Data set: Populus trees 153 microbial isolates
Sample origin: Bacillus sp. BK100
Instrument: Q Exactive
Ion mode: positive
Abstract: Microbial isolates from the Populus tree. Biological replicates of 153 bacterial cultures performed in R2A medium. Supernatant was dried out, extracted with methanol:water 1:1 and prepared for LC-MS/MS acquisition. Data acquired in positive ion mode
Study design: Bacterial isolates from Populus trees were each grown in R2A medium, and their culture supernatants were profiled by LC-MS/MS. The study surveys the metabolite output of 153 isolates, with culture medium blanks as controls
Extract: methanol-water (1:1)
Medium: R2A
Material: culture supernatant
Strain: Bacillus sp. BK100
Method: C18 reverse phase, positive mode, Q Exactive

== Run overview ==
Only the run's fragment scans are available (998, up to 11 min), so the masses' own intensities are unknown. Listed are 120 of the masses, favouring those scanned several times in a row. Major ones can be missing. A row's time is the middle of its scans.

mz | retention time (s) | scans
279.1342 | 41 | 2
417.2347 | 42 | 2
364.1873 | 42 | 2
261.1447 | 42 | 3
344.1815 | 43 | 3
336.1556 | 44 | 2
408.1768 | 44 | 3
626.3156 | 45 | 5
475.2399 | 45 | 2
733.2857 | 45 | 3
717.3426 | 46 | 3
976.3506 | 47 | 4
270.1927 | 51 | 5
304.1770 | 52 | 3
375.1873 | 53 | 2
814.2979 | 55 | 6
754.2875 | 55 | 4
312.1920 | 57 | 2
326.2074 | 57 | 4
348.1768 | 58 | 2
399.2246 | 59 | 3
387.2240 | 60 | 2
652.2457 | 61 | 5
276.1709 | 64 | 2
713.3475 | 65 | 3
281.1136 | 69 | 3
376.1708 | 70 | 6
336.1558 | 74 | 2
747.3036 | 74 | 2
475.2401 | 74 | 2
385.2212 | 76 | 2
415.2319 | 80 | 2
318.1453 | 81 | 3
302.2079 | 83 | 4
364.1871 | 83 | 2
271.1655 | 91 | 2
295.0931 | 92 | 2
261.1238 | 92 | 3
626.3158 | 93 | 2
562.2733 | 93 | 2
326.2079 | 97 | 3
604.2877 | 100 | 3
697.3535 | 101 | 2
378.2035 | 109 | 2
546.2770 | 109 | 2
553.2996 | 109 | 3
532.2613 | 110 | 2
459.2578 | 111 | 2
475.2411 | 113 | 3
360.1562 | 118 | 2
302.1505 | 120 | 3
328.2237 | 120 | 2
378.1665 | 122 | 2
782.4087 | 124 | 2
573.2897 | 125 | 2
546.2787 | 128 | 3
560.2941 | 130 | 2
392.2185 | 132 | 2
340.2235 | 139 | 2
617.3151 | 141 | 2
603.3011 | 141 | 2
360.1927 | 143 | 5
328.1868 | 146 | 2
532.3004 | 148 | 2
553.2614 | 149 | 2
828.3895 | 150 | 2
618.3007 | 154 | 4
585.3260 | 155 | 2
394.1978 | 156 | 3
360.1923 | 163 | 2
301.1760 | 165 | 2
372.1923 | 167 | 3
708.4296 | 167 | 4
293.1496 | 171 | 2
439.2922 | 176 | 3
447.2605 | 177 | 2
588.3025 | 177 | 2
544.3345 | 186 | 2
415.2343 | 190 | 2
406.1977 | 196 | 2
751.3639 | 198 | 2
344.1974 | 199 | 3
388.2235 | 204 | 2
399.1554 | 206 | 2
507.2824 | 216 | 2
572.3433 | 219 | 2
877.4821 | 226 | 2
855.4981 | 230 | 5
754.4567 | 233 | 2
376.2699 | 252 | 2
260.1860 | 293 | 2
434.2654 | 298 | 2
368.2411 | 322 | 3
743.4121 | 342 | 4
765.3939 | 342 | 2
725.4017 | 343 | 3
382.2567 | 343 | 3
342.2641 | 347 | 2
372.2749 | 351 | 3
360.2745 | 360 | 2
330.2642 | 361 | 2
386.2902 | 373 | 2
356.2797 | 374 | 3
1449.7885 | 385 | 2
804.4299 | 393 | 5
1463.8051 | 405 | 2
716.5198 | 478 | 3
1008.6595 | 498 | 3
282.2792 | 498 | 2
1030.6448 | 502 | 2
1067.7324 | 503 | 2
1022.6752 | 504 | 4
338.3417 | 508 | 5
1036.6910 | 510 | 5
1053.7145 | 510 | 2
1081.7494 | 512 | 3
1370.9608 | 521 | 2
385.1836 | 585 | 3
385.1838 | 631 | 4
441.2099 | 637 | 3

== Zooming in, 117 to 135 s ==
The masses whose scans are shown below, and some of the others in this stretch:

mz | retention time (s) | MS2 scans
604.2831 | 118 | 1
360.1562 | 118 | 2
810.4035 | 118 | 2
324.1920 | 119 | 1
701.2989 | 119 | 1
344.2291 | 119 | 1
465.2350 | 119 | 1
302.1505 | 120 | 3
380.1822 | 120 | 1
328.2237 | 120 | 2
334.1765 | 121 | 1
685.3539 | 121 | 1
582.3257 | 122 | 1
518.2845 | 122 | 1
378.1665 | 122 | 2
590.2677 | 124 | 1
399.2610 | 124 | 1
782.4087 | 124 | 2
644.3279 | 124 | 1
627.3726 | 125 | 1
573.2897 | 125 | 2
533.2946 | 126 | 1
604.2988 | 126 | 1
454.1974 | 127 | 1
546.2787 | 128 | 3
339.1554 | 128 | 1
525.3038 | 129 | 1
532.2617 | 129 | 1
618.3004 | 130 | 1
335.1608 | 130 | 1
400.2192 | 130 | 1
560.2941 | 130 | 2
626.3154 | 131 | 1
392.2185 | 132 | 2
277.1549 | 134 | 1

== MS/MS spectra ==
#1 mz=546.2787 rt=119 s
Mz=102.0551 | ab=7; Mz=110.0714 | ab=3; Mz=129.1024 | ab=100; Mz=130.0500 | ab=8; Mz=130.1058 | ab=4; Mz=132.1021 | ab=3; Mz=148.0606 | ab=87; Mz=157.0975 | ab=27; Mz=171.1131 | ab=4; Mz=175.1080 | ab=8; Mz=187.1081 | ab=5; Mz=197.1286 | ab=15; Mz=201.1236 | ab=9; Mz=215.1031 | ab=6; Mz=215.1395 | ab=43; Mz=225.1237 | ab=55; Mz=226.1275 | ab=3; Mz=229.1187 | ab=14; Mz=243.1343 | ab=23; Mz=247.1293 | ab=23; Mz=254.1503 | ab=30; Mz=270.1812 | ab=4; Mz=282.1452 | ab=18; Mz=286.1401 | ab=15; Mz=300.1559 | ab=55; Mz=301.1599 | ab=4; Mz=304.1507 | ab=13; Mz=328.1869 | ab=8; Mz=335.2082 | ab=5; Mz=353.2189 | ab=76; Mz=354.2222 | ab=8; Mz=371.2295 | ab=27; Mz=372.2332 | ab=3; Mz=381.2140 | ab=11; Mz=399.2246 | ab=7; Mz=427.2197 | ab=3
Small ions: 157.0975 C7H13N2O2+, 148.0606 C5H10NO4+, 130.0500 C5H8NO3+, 102.0551 C4H8NO2+.

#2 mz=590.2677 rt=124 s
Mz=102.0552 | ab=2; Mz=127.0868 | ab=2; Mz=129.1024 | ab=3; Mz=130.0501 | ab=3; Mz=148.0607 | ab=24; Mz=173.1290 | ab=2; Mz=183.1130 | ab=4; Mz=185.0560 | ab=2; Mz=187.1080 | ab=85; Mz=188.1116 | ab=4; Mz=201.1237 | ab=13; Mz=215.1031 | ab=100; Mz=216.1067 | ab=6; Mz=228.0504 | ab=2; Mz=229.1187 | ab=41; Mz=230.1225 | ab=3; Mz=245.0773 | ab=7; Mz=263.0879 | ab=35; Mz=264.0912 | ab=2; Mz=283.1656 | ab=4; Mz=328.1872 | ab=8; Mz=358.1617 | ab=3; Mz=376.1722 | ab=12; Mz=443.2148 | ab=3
Likely formula C24H39N5O12 ([M+H]+, ion C24H40N5O12+). (p = 1.00).
Peaks:
148.0607 C5H10NO4+
183.1130 C9H15N2O2+
187.1080 C8H15N2O3+
201.1237 C9H17N2O3+
215.1031 C9H15N2O4+
229.1187 C10H17N2O4+
245.0773 C9H13N2O6+
263.0879 C9H15N2O7+
283.1656 C14H23N2O4+
328.1872 C15H26N3O5+
376.1722 C15H26N3O8+

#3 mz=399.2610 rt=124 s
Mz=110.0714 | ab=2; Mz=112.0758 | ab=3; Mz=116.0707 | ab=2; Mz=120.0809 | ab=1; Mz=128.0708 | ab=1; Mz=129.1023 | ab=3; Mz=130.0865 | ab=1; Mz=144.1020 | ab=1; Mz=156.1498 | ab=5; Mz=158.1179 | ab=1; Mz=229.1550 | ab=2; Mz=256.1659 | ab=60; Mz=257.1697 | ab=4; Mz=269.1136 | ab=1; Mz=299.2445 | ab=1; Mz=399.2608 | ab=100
Tentative composition C19H35N4O5+. (p = 0.51).
Peaks:
112.0758 C6H10NO+
156.1498 C8H18N3+
256.1659 C12H22N3O3+
399.2608 C19H35N4O5+ (precursor)

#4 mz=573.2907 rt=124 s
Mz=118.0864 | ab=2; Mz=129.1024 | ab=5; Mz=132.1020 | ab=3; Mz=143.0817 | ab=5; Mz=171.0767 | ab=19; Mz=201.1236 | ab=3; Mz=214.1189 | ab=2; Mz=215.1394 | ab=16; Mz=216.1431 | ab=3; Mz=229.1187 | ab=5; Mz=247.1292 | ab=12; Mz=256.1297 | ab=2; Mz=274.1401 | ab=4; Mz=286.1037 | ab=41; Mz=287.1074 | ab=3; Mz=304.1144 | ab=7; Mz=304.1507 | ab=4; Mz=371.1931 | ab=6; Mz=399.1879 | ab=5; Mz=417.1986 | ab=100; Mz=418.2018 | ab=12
Small ions: 171.0767 C7H11N2O3+, 143.0817 C6H11N2O2+.

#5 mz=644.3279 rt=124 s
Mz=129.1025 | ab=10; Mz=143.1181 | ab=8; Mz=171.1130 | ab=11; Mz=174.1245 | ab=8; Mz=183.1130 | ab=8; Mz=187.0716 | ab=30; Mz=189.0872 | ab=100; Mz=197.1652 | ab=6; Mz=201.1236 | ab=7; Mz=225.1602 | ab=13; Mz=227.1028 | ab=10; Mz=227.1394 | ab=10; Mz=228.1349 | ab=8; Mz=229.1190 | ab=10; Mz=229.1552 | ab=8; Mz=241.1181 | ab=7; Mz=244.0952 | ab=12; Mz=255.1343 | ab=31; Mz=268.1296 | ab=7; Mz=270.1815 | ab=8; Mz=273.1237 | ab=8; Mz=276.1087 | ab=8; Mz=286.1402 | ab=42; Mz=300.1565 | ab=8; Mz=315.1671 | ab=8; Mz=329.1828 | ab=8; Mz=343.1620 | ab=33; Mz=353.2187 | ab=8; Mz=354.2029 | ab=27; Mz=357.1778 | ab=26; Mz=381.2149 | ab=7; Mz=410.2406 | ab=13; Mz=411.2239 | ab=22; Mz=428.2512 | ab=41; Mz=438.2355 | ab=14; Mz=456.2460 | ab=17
Likely formula C27H45N7O11 ([M+H]+, ion C27H46N7O11+). (p = 0.89).
Peaks:
143.1181 C7H15N2O+
171.1130 C8H15N2O2+
174.1245 C7H16N3O2+
183.1130 C9H15N2O2+
187.0716 C7H11N2O4+
189.0872 C7H13N2O4+
197.1652 C11H21N2O+
201.1236 C9H17N2O3+
225.1602 C12H21N2O2+
227.1028 C10H15N2O4+
227.1394 C11H19N2O3+
228.1349 C10H18N3O3+
229.1552 C11H21N2O3+
241.1181 C11H17N2O4+
244.0952 C10H10N7O+
255.1343 C12H19N2O4+
268.1296 C12H18N3O4+
270.1815 C13H24N3O3+
273.1237 C15H17N2O3+
286.1402 C12H20N3O5+
315.1671 C13H23N4O5+
329.1828 C14H25N4O5+
343.1620 C14H23N4O6+
353.2187 C17H29N4O4+
357.1778 C15H25N4O6+
410.2406 C19H32N5O5+
428.2512 C19H34N5O6+
438.2355 C20H32N5O6+

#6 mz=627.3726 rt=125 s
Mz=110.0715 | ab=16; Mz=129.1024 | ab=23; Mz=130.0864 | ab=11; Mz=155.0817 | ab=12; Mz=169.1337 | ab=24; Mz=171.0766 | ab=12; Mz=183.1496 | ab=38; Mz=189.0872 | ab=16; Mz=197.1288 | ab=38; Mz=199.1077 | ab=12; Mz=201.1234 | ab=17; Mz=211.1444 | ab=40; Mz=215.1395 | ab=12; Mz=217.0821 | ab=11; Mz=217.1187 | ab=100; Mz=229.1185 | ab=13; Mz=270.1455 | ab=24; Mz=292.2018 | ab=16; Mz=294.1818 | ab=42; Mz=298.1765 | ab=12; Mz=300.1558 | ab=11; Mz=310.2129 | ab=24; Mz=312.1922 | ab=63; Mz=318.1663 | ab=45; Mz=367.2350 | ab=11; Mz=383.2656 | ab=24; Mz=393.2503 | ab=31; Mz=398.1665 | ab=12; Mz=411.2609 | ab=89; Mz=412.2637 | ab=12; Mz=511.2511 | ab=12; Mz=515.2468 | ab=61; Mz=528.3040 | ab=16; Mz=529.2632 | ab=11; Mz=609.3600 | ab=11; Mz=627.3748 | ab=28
[M+H]+ of C29H50N6O9; a weak lead is CCC(C)C(NC(=O)C1CCCN1C(=O)C(N)C(C)C)C(=O)NC(C(=O)N1CCCC1C(=O)NC(C(=O)O)C(C)O)C(C)O or something close to it. (p = 0.52). Likely class: Polypeptides.
Peaks:
110.0715 C5H8N3+
130.0864 C6H12NO2+
155.0817 C7H11N2O2+
169.1337 C9H17N2O+
171.0766 C7H11N2O3+
183.1496 C10H19N2O+
189.0872 C7H13N2O4+
197.1288 C10H17N2O2+
199.1077 C9H15N2O3+
201.1234 C9H17N2O3+
211.1444 C11H19N2O2+
215.1395 C10H19N2O3+
217.0821 C8H13N2O5+
217.1187 C9H17N2O4+
229.1185 C10H17N2O4+
270.1455 C12H20N3O4+
292.2018 C16H26N3O2+
294.1818 C15H24N3O3+
298.1765 C14H24N3O4+
300.1558 C13H22N3O5+
310.2129 C16H28N3O3+
312.1922 C15H26N3O4+
318.1663 C13H24N3O6+
367.2350 C18H31N4O4+
393.2503 C20H33N4O4+
398.1665 C16H24N5O7+
411.2609 C20H35N4O5+
511.2511 C22H35N6O8+
515.2468 C21H35N6O9+
528.3040 C24H42N5O8+ (loss of C5H9NO)
529.2632 C22H37N6O9+ (loss of C7H14)
609.3600 C29H49N6O8+ (loss of H2O)
627.3748 C29H51N6O9+ (precursor)
Ranked candidates for C29H50N6O9 [M+H]+:
0.38 CCC(C)C(NC(=O)C1CCCN1C(=O)C(N)C(C)C)C(=O)NC(C(=O)N1CCCC1C(=O)NC(C(=O)O)C(C)O)C(C)O
0.04 CC(C)CC(NC(=O)C1CCCN1C(=O)C(N)C(C)C)C(=O)NC(C(=O)N1CCCC1C(=O)NC(C(=O)O)C(C)O)C(C)O (in silico)
0.58 other

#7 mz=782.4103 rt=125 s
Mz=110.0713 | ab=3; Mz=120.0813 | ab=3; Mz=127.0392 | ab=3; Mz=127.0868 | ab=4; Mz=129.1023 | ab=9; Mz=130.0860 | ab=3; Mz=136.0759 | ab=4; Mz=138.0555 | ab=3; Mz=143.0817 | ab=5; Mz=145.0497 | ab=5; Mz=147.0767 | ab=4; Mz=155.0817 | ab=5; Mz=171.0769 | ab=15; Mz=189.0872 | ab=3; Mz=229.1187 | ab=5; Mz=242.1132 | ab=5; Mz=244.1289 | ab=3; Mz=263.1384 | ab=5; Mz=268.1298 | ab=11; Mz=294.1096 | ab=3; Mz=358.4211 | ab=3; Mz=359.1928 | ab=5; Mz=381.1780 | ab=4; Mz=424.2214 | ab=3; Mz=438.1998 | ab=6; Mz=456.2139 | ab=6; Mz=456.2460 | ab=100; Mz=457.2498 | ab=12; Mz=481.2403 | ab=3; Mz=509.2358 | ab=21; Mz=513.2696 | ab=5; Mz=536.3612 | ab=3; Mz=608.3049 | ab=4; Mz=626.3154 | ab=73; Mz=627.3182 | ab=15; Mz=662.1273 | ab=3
Small ions: 171.0769 C7H11N2O3+, 145.0497 C6H9O4+, 143.0817 C6H11N2O2+.

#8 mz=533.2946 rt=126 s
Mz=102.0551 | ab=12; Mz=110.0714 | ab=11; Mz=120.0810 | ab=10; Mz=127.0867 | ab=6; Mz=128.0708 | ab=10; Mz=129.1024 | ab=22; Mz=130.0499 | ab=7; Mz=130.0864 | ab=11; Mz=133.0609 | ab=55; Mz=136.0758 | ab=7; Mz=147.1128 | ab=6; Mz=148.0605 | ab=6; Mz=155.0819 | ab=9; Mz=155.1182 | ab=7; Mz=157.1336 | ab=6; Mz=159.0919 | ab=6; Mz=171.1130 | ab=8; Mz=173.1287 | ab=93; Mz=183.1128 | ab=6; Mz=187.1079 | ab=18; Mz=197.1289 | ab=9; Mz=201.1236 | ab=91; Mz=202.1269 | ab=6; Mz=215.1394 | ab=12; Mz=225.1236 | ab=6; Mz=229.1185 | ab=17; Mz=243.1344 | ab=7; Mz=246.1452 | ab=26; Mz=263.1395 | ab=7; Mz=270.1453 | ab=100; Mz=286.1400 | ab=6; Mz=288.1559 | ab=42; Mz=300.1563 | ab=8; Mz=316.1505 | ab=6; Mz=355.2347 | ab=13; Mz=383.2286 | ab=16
Tentative composition C22H41N6O9+. This scan alone may not settle the call. (p = 0.55).
Peaks:
102.0551 C4H8NO2+
110.0714 C5H8N3+
127.0867 C6H11N2O+
128.0708 C6H10NO2+
130.0499 C5H8NO3+
130.0864 C6H12NO2+
133.0609 C4H9N2O3+
136.0758 C8H10NO+
147.1128 C6H15N2O2+
148.0605 C5H10NO4+
155.0819 C7H11N2O2+
155.1182 C8H15N2O+
157.1336 C8H17N2O+
159.0919 C10H11N2+
171.1130 C8H15N2O2+
173.1287 C8H17N2O2+
183.1128 C9H15N2O2+
187.1079 C8H15N2O3+
197.1289 C10H17N2O2+
201.1236 C9H17N2O3+
215.1394 C10H19N2O3+
225.1236 C11H17N2O3+
229.1185 C10H17N2O4+
243.1344 C11H19N2O4+
246.1452 C10H20N3O4+
263.1395 C14H19N2O3+
270.1453 C12H20N3O4+
286.1400 C12H20N3O5+
288.1559 C12H22N3O5+
300.1563 C13H22N3O5+
316.1505 C13H22N3O6+
355.2347 C17H31N4O4+

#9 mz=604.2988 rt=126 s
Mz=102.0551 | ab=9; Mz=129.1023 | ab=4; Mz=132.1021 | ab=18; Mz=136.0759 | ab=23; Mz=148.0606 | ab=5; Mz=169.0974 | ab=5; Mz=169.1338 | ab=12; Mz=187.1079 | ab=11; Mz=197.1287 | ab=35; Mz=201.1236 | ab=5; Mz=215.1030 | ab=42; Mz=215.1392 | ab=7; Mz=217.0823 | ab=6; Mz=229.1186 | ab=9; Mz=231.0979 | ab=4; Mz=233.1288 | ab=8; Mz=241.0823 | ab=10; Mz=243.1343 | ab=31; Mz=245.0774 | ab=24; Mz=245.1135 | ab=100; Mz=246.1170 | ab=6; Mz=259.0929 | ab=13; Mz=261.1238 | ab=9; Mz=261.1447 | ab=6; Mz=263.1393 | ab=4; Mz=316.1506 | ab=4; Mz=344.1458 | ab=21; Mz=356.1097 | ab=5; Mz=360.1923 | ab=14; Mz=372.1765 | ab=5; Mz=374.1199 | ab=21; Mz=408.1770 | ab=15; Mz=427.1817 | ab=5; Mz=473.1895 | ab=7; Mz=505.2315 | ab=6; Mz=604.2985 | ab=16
Likely formula C29H41N5O9 ([M+H]+, ion C29H42N5O9+). (p = 0.89).
Peaks:
102.0551 C4H8NO2+
132.1021 C6H14NO2+
136.0759 C8H10NO+
148.0606 C5H10NO4+
169.0974 C8H13N2O2+
169.1338 C9H17N2O+
187.1079 C8H15N2O3+
197.1287 C10H17N2O2+
201.1236 C9H17N2O3+
215.1030 C9H15N2O4+
215.1392 C10H19N2O3+
217.0823 C8H13N2O5+
229.1186 C10H17N2O4+
233.1288 C13H17N2O2+
241.0823 C10H13N2O5+
243.1343 C11H19N2O4+
245.0774 C9H13N2O6+
245.1135 C10H17N2O5+
259.0929 C10H15N2O6+
261.1238 C14H17N2O3+
261.1447 C11H21N2O5+
263.1393 C14H19N2O3+
344.1458 C14H22N3O7+
356.1097 C14H18N3O8+
360.1923 C19H26N3O4+
372.1765 C16H26N3O7+
374.1199 C14H20N3O9+
408.1770 C19H26N3O7+
427.1817 C18H27N4O8+
604.2985 C29H42N5O9+ (precursor)

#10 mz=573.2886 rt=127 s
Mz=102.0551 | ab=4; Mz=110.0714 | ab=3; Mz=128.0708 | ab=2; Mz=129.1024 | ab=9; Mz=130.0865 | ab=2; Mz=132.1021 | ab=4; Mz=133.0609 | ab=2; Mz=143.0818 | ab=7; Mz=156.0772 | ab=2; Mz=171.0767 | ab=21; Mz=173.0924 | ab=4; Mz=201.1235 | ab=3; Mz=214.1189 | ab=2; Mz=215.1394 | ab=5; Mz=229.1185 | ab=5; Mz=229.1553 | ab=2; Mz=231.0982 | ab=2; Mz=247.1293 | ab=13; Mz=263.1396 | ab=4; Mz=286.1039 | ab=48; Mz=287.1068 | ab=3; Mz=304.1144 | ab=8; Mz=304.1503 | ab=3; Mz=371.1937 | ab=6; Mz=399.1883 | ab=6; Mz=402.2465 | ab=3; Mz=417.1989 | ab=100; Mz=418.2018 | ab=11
Composition C24H41N6O10+; not identified further. This ion alone may not settle the call. (p = 0.96).
Peaks:
132.1021 C6H14NO2+
143.0818 C6H11N2O2+
171.0767 C7H11N2O3+
215.1394 C10H19N2O3+
229.1185 C10H17N2O4+
247.1293 C10H19N2O5+
263.1396 C14H19N2O3+
286.1039 C11H16N3O6+
304.1144 C11H18N3O7+
371.1937 C16H27N4O6+
399.1883 C17H27N4O7+
417.1989 C17H29N4O8+

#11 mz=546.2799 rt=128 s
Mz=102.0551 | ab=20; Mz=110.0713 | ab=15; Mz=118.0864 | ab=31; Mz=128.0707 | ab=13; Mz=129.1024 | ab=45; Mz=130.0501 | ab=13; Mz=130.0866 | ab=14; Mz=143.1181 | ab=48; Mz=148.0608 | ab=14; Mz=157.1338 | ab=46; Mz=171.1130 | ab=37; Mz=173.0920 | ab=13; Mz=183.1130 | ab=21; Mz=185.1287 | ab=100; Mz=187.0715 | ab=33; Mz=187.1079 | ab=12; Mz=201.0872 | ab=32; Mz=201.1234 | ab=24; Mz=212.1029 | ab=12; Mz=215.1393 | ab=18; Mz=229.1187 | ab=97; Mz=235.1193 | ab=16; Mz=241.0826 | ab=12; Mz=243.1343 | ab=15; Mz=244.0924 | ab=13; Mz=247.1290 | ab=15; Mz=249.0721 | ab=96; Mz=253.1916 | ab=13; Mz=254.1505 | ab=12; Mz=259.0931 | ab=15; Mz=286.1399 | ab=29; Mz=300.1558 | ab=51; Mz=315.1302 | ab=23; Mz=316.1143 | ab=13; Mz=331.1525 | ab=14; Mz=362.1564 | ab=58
Small ions: 173.0920 C7H13N2O3+, 171.1130 C8H15N2O2+, 157.1338 C8H17N2O+, 148.0608 C5H10NO4+, 143.1181 C7H15N2O+, 130.0866 C6H12NO2+, 130.0501 C5H8NO3+, 128.0707 C6H10NO2+, 118.0864 C5H12NO2+, 110.0713 C5H8N3+, 102.0551 C4H8NO2+.

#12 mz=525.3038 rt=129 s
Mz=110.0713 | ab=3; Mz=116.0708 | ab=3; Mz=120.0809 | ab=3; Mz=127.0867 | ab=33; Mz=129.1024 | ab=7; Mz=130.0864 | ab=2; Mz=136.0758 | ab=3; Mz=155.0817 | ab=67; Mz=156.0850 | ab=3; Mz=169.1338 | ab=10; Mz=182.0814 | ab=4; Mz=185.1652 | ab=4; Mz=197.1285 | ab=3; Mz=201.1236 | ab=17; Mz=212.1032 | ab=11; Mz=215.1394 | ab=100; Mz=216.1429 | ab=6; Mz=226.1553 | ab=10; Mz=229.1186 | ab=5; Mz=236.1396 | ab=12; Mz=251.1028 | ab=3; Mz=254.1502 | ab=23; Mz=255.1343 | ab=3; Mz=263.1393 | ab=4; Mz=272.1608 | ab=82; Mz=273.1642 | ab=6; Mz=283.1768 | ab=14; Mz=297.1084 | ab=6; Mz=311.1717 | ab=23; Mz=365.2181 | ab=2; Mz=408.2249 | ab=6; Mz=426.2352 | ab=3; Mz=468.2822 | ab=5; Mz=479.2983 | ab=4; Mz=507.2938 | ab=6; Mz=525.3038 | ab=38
Likely formula C24H40N6O7 ([M+H]+, ion C24H41N6O7+). (p = 0.95). Likely class: Polypeptides.
Peaks:
127.0867 C6H11N2O+
155.0817 C7H11N2O2+
169.1338 C9H17N2O+
182.0814 C9H12NO3+
201.1236 C9H17N2O3+
212.1032 C9H14N3O3+
215.1394 C10H19N2O3+
226.1553 C11H20N3O2+
229.1186 C10H17N2O4+
236.1396 C12H18N3O2+
254.1502 C12H20N3O3+
263.1393 C14H19N2O3+
272.1608 C12H22N3O4+
283.1768 C13H23N4O3+
297.1084 C13H17N2O6+
311.1717 C14H23N4O4+
408.2249 C19H30N5O5+
468.2822 C22H38N5O6+ (loss of C2H3NO)
507.2938 C24H39N6O6+ (loss of H2O)
525.3038 C24H41N6O7+ (precursor)
Ranked candidates for C24H40N6O7 [M+H]+:
0.21 CC(C)C(NC(=O)C1CCCN1C(=O)CNC(=O)C(NC(=O)C1CCCN1C(=O)CN)C(C)C)C(=O)O (in silico)
0.79 other

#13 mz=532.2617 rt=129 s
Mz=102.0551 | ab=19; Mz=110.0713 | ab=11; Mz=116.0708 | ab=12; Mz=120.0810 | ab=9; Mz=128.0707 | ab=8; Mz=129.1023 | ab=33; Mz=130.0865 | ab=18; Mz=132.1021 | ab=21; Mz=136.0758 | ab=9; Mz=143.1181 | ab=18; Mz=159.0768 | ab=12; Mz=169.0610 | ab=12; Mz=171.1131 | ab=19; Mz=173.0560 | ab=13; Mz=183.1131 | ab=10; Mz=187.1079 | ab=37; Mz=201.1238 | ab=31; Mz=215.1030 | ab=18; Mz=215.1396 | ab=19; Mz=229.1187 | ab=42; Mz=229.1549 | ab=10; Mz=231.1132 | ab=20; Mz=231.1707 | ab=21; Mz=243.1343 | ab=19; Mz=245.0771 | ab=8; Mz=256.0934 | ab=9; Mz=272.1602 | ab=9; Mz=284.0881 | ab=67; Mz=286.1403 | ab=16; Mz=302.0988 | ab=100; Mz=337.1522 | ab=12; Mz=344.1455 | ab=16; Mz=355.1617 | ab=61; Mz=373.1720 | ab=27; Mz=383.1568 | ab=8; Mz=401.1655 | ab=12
Likely formula C22H37N5O10 ([M+H]+, ion C22H38N5O10+). (p = 0.99).
Peaks:
102.0551 C4H8NO2+
110.0713 C5H8N3+
116.0708 C5H10NO2+
128.0707 C6H10NO2+
130.0865 C6H12NO2+
132.1021 C6H14NO2+
136.0758 C8H10NO+
143.1181 C7H15N2O+
159.0768 C6H11N2O3+
169.0610 C7H9N2O3+
171.1131 C8H15N2O2+
173.0560 C6H9N2O4+
183.1131 C9H15N2O2+
187.1079 C8H15N2O3+
201.1238 C9H17N2O3+
215.1030 C9H15N2O4+
215.1396 C10H19N2O3+
229.1187 C10H17N2O4+
229.1549 C11H21N2O3+
231.1132 C13H15N2O2+
231.1707 C11H23N2O3+
243.1343 C11H19N2O4+
245.0771 C9H13N2O6+
256.0934 C10H14N3O5+
272.1602 C12H22N3O4+
284.0881 C11H14N3O6+
286.1403 C12H20N3O5+
302.0988 C11H16N3O7+
344.1455 C14H22N3O7+
355.1617 C15H23N4O6+
373.1720 C15H25N4O7+
383.1568 C16H23N4O7+

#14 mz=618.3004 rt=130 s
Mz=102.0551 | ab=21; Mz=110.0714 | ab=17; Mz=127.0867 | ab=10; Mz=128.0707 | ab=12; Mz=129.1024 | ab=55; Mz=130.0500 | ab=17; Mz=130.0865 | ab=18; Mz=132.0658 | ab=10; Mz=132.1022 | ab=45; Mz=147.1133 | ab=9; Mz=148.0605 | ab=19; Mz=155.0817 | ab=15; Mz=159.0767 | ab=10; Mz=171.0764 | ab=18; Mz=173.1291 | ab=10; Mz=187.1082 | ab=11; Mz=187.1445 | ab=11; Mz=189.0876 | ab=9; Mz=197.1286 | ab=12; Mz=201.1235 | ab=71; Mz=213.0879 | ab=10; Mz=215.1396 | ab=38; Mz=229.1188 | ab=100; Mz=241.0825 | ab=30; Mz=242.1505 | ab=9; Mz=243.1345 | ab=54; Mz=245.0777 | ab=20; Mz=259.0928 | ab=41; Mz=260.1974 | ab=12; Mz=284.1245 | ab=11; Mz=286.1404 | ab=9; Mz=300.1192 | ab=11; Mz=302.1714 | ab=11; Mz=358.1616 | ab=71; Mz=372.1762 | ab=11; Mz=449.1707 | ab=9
Small ions: 173.1291 C8H17N2O2+, 171.0764 C7H11N2O3+, 159.0767 C6H11N2O3+, 155.0817 C7H11N2O2+, 148.0605 C5H10NO4+, 147.1133 C6H15N2O2+, 132.1022 C6H14NO2+, 132.0658 C5H10NO3+, 130.0865 C6H12NO2+, 130.0500 C5H8NO3+, 128.0707 C6H10NO2+, 127.0867 C6H11N2O+, 110.0714 C5H8N3+, 102.0551 C4H8NO2+.

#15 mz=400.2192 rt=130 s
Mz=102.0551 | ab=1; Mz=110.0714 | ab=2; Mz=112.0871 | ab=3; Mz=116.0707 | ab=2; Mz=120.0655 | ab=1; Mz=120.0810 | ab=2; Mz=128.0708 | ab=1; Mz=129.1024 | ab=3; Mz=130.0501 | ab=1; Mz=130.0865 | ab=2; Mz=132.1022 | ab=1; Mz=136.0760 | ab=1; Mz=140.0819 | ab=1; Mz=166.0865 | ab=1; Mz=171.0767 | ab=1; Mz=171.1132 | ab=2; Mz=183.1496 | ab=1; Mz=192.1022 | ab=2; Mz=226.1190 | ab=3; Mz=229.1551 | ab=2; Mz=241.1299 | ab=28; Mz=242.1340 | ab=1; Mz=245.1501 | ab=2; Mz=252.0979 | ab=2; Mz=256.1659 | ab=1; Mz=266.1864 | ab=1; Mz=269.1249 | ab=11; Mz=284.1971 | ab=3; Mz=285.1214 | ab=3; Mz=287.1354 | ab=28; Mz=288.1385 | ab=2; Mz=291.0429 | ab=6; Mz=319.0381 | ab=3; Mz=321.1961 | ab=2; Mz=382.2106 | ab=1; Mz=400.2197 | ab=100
Tentative composition C17H30N5O6+. This ion alone may not settle the call. (p = 0.83).
Peaks:
102.0551 C4H8NO2+
110.0714 C5H8N3+
112.0871 C5H10N3+
116.0707 C5H10NO2+
128.0708 C6H10NO2+
130.0865 C6H12NO2+
132.1022 C6H14NO2+
136.0760 C8H10NO+
171.1132 C8H15N2O2+
192.1022 C11H14NO2+
226.1190 C10H16N3O3+
229.1551 C11H21N2O3+
241.1299 C10H17N4O3+
245.1501 C11H21N2O4+
252.0979 C11H14N3O4+
256.1659 C12H22N3O3+
269.1249 C11H17N4O4+
284.1971 C14H26N3O3+
287.1354 C11H19N4O5+
400.2197 C17H30N5O6+ (precursor)

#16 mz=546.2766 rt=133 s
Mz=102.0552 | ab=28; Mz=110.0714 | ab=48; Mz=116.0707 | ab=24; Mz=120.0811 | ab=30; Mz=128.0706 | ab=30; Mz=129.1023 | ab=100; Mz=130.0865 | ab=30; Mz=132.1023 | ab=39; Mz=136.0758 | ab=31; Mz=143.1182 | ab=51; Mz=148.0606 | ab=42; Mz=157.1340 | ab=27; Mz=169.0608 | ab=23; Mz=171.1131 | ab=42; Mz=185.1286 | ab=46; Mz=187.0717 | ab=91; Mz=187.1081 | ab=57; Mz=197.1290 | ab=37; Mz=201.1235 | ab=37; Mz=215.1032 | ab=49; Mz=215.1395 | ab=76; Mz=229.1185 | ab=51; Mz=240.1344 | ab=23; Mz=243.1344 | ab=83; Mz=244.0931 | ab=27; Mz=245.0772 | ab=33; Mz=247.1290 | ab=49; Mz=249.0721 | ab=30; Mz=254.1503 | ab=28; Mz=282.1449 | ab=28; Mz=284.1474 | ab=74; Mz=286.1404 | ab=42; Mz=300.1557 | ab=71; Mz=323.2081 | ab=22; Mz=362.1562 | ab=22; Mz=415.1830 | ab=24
Small ions: 171.1131 C8H15N2O2+, 169.0608 C7H9N2O3+, 157.1340 C8H17N2O+, 148.0606 C5H10NO4+, 143.1182 C7H15N2O+, 136.0758 C8H10NO+, 132.1023 C6H14NO2+, 130.0865 C6H12NO2+, 128.0706 C6H10NO2+, 116.0707 C5H10NO2+, 110.0714 C5H8N3+, 102.0552 C4H8NO2+.

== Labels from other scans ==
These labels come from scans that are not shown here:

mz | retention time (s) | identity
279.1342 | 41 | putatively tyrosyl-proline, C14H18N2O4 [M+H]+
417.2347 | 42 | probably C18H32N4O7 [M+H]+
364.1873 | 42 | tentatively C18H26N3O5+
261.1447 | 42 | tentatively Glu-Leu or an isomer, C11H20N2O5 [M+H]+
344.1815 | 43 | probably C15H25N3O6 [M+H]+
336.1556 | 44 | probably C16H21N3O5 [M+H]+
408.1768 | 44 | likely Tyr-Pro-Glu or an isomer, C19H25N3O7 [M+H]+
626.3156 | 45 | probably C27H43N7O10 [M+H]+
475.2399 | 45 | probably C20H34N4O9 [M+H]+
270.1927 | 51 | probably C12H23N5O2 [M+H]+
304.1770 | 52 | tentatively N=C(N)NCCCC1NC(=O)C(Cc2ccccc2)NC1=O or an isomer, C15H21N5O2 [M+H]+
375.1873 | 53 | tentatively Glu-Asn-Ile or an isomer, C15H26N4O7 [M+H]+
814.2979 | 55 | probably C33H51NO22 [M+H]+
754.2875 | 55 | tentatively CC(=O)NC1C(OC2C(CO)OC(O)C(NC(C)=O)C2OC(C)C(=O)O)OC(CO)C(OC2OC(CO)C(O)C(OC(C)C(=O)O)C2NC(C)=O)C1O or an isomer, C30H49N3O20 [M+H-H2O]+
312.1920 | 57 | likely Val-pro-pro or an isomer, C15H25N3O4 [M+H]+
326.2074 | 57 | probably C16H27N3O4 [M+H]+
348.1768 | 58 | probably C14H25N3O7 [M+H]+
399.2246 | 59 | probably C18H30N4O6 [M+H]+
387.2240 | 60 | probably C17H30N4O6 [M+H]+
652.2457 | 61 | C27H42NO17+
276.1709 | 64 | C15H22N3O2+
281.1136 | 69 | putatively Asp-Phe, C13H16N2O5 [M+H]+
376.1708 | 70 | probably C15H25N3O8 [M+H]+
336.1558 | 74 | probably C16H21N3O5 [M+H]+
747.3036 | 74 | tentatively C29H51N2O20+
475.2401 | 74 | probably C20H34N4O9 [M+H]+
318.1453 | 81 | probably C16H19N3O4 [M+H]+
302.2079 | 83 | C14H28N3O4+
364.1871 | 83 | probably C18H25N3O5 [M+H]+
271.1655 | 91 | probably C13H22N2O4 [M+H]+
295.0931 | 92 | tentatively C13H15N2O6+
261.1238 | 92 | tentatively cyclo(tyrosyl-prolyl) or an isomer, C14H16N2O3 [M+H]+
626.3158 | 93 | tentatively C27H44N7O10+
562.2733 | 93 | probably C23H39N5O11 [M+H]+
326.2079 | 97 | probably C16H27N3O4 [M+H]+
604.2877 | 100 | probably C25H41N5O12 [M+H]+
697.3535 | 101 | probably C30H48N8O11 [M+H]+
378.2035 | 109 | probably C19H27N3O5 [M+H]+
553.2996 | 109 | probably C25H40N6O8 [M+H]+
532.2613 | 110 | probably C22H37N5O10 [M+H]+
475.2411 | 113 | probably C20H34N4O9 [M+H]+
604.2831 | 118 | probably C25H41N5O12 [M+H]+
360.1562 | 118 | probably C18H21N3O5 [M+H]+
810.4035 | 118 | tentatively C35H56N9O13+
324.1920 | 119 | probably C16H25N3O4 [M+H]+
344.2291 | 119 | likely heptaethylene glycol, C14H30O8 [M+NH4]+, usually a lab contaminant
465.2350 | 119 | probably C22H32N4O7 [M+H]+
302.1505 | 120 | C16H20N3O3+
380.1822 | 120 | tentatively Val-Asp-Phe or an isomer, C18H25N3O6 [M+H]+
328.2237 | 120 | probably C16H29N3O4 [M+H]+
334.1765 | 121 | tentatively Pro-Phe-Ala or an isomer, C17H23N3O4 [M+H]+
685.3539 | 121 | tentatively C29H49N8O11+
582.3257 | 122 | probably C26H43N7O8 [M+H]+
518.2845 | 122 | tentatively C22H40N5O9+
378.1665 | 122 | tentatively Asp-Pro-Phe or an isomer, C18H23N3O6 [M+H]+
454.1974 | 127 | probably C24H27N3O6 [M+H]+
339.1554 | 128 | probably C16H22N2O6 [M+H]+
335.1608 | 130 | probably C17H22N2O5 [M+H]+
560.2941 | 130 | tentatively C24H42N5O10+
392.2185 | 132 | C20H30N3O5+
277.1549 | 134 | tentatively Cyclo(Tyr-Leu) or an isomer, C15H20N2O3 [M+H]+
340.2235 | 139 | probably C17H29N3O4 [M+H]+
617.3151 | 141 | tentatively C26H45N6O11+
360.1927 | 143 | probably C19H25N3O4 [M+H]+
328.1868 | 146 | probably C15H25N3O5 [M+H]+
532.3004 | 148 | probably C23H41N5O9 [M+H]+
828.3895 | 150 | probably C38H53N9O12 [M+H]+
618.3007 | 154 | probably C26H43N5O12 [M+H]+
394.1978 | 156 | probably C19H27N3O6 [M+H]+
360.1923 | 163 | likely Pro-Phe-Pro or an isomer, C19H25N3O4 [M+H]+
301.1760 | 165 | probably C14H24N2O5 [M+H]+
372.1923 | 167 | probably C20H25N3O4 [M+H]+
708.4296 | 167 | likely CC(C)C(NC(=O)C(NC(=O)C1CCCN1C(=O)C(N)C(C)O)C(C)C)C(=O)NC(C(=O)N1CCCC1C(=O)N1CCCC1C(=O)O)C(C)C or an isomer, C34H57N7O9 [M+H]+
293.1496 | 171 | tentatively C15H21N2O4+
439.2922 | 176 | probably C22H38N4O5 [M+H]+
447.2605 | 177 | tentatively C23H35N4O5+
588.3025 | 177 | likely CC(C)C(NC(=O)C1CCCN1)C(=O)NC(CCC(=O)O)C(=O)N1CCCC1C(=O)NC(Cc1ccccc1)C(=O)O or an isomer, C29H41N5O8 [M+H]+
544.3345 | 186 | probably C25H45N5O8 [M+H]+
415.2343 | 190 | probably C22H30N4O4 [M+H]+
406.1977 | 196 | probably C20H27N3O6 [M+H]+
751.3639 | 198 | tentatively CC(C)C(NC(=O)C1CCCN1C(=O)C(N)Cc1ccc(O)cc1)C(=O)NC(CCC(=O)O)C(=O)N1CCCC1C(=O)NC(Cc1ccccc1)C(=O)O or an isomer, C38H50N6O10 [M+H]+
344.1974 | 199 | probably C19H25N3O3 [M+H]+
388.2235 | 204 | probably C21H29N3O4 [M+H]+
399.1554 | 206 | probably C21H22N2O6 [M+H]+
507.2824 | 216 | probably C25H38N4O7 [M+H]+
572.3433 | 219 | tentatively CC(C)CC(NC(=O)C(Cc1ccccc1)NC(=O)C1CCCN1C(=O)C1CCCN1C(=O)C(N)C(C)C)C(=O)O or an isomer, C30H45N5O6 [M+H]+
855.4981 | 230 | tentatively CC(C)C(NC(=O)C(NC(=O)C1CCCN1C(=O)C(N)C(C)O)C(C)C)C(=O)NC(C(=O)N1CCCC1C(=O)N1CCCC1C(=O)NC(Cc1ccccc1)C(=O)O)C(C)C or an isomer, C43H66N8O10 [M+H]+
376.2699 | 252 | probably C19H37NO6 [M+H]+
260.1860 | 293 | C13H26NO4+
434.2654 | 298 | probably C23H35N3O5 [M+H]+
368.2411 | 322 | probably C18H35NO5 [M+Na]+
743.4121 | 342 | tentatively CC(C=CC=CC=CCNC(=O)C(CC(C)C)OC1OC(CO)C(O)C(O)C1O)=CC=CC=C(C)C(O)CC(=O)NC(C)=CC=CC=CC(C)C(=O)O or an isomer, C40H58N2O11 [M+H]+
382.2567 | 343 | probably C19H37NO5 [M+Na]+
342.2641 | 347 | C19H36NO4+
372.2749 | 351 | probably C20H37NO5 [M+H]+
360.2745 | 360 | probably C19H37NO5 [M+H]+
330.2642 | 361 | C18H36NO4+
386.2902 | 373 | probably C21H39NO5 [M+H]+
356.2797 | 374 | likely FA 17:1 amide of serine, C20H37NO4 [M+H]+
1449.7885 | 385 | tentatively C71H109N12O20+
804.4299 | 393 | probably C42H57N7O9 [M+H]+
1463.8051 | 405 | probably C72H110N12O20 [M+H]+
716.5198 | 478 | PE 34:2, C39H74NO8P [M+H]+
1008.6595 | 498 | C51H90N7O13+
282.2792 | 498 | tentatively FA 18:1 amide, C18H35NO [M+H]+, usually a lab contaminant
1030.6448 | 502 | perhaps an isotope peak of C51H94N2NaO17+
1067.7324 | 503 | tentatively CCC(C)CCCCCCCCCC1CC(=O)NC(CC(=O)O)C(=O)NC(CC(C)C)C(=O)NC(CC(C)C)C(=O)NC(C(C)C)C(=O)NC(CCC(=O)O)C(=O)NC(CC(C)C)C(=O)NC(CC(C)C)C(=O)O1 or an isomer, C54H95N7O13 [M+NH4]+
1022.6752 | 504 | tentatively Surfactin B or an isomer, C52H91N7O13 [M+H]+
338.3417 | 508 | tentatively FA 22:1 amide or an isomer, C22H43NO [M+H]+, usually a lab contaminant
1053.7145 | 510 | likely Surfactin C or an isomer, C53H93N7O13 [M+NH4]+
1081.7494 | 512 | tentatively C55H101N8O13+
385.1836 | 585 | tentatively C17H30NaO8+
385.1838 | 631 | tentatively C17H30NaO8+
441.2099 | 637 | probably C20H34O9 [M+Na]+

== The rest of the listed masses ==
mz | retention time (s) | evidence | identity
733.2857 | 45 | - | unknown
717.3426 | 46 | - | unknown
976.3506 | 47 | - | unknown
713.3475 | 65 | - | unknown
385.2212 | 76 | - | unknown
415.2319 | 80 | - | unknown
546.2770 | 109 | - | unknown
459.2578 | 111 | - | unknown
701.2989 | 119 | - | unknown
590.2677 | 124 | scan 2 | probably C24H39N5O12 [M+H]+
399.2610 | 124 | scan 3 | tentatively C19H35N4O5+
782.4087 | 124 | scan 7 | unknown
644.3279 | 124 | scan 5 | probably C27H45N7O11 [M+H]+
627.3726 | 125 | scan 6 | tentatively CCC(C)C(NC(=O)C1CCCN1C(=O)C(N)C(C)C)C(=O)NC(C(=O)N1CCCC1C(=O)NC(C(=O)O)C(C)O)C(C)O or an isomer, C29H50N6O9 [M+H]+
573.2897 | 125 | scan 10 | probably C24H41N6O10+
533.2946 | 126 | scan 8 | tentatively C22H41N6O9+
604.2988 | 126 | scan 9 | probably C29H41N5O9 [M+H]+
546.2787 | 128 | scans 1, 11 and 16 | unknown
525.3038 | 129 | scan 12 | probably C24H40N6O7 [M+H]+
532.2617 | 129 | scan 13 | probably C22H37N5O10 [M+H]+
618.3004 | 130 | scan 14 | unknown
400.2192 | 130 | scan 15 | tentatively C17H30N5O6+
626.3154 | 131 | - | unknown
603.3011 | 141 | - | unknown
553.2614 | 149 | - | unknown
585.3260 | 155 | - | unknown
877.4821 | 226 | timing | probably [M+Na]+ of the molecule that gives 855.4981 (C43H66N8O10)
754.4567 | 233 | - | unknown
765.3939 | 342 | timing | probably [M+Na]+ of the molecule that gives 743.4121 (C40H58N2O11)
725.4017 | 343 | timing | probably [M+H-H2O]+ of the molecule that gives 743.4121 (C40H58N2O11)
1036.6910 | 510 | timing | probably [M+H]+ of the molecule that gives 1053.7145 (likely Surfactin C or an isomer)
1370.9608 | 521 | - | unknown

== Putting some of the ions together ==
- At 230 s, 2 masses probably come from one molecule, tentatively CC(C)C(NC(=O)C(NC(=O)C1CCCN1C(=O)C(N)C(C)O)C(C)C)C(=O)NC(C(=O)N1CCCC1C(=O)N1CCCC1C(=O)NC(Cc1ccccc1)C(=O)O)C(C)C or an isomer (C43H66N8O10): 855.4981 [M+H]+ and 877.4821 [M+Na]+.
- At 342 s, 3 masses probably come from one molecule, tentatively CC(C=CC=CC=CCNC(=O)C(CC(C)C)OC1OC(CO)C(O)C(O)C1O)=CC=CC=C(C)C(O)CC(=O)NC(C)=CC=CC=CC(C)C(=O)O or an isomer (C40H58N2O11): 743.4121 [M+H]+, 765.3939 [M+Na]+ and 725.4017 [M+H-H2O]+.
- At 510 s, 2 masses probably come from one molecule, likely Surfactin C or an isomer (C53H93N7O13): 1053.7145 [M+NH4]+ and 1036.6910 [M+H]+.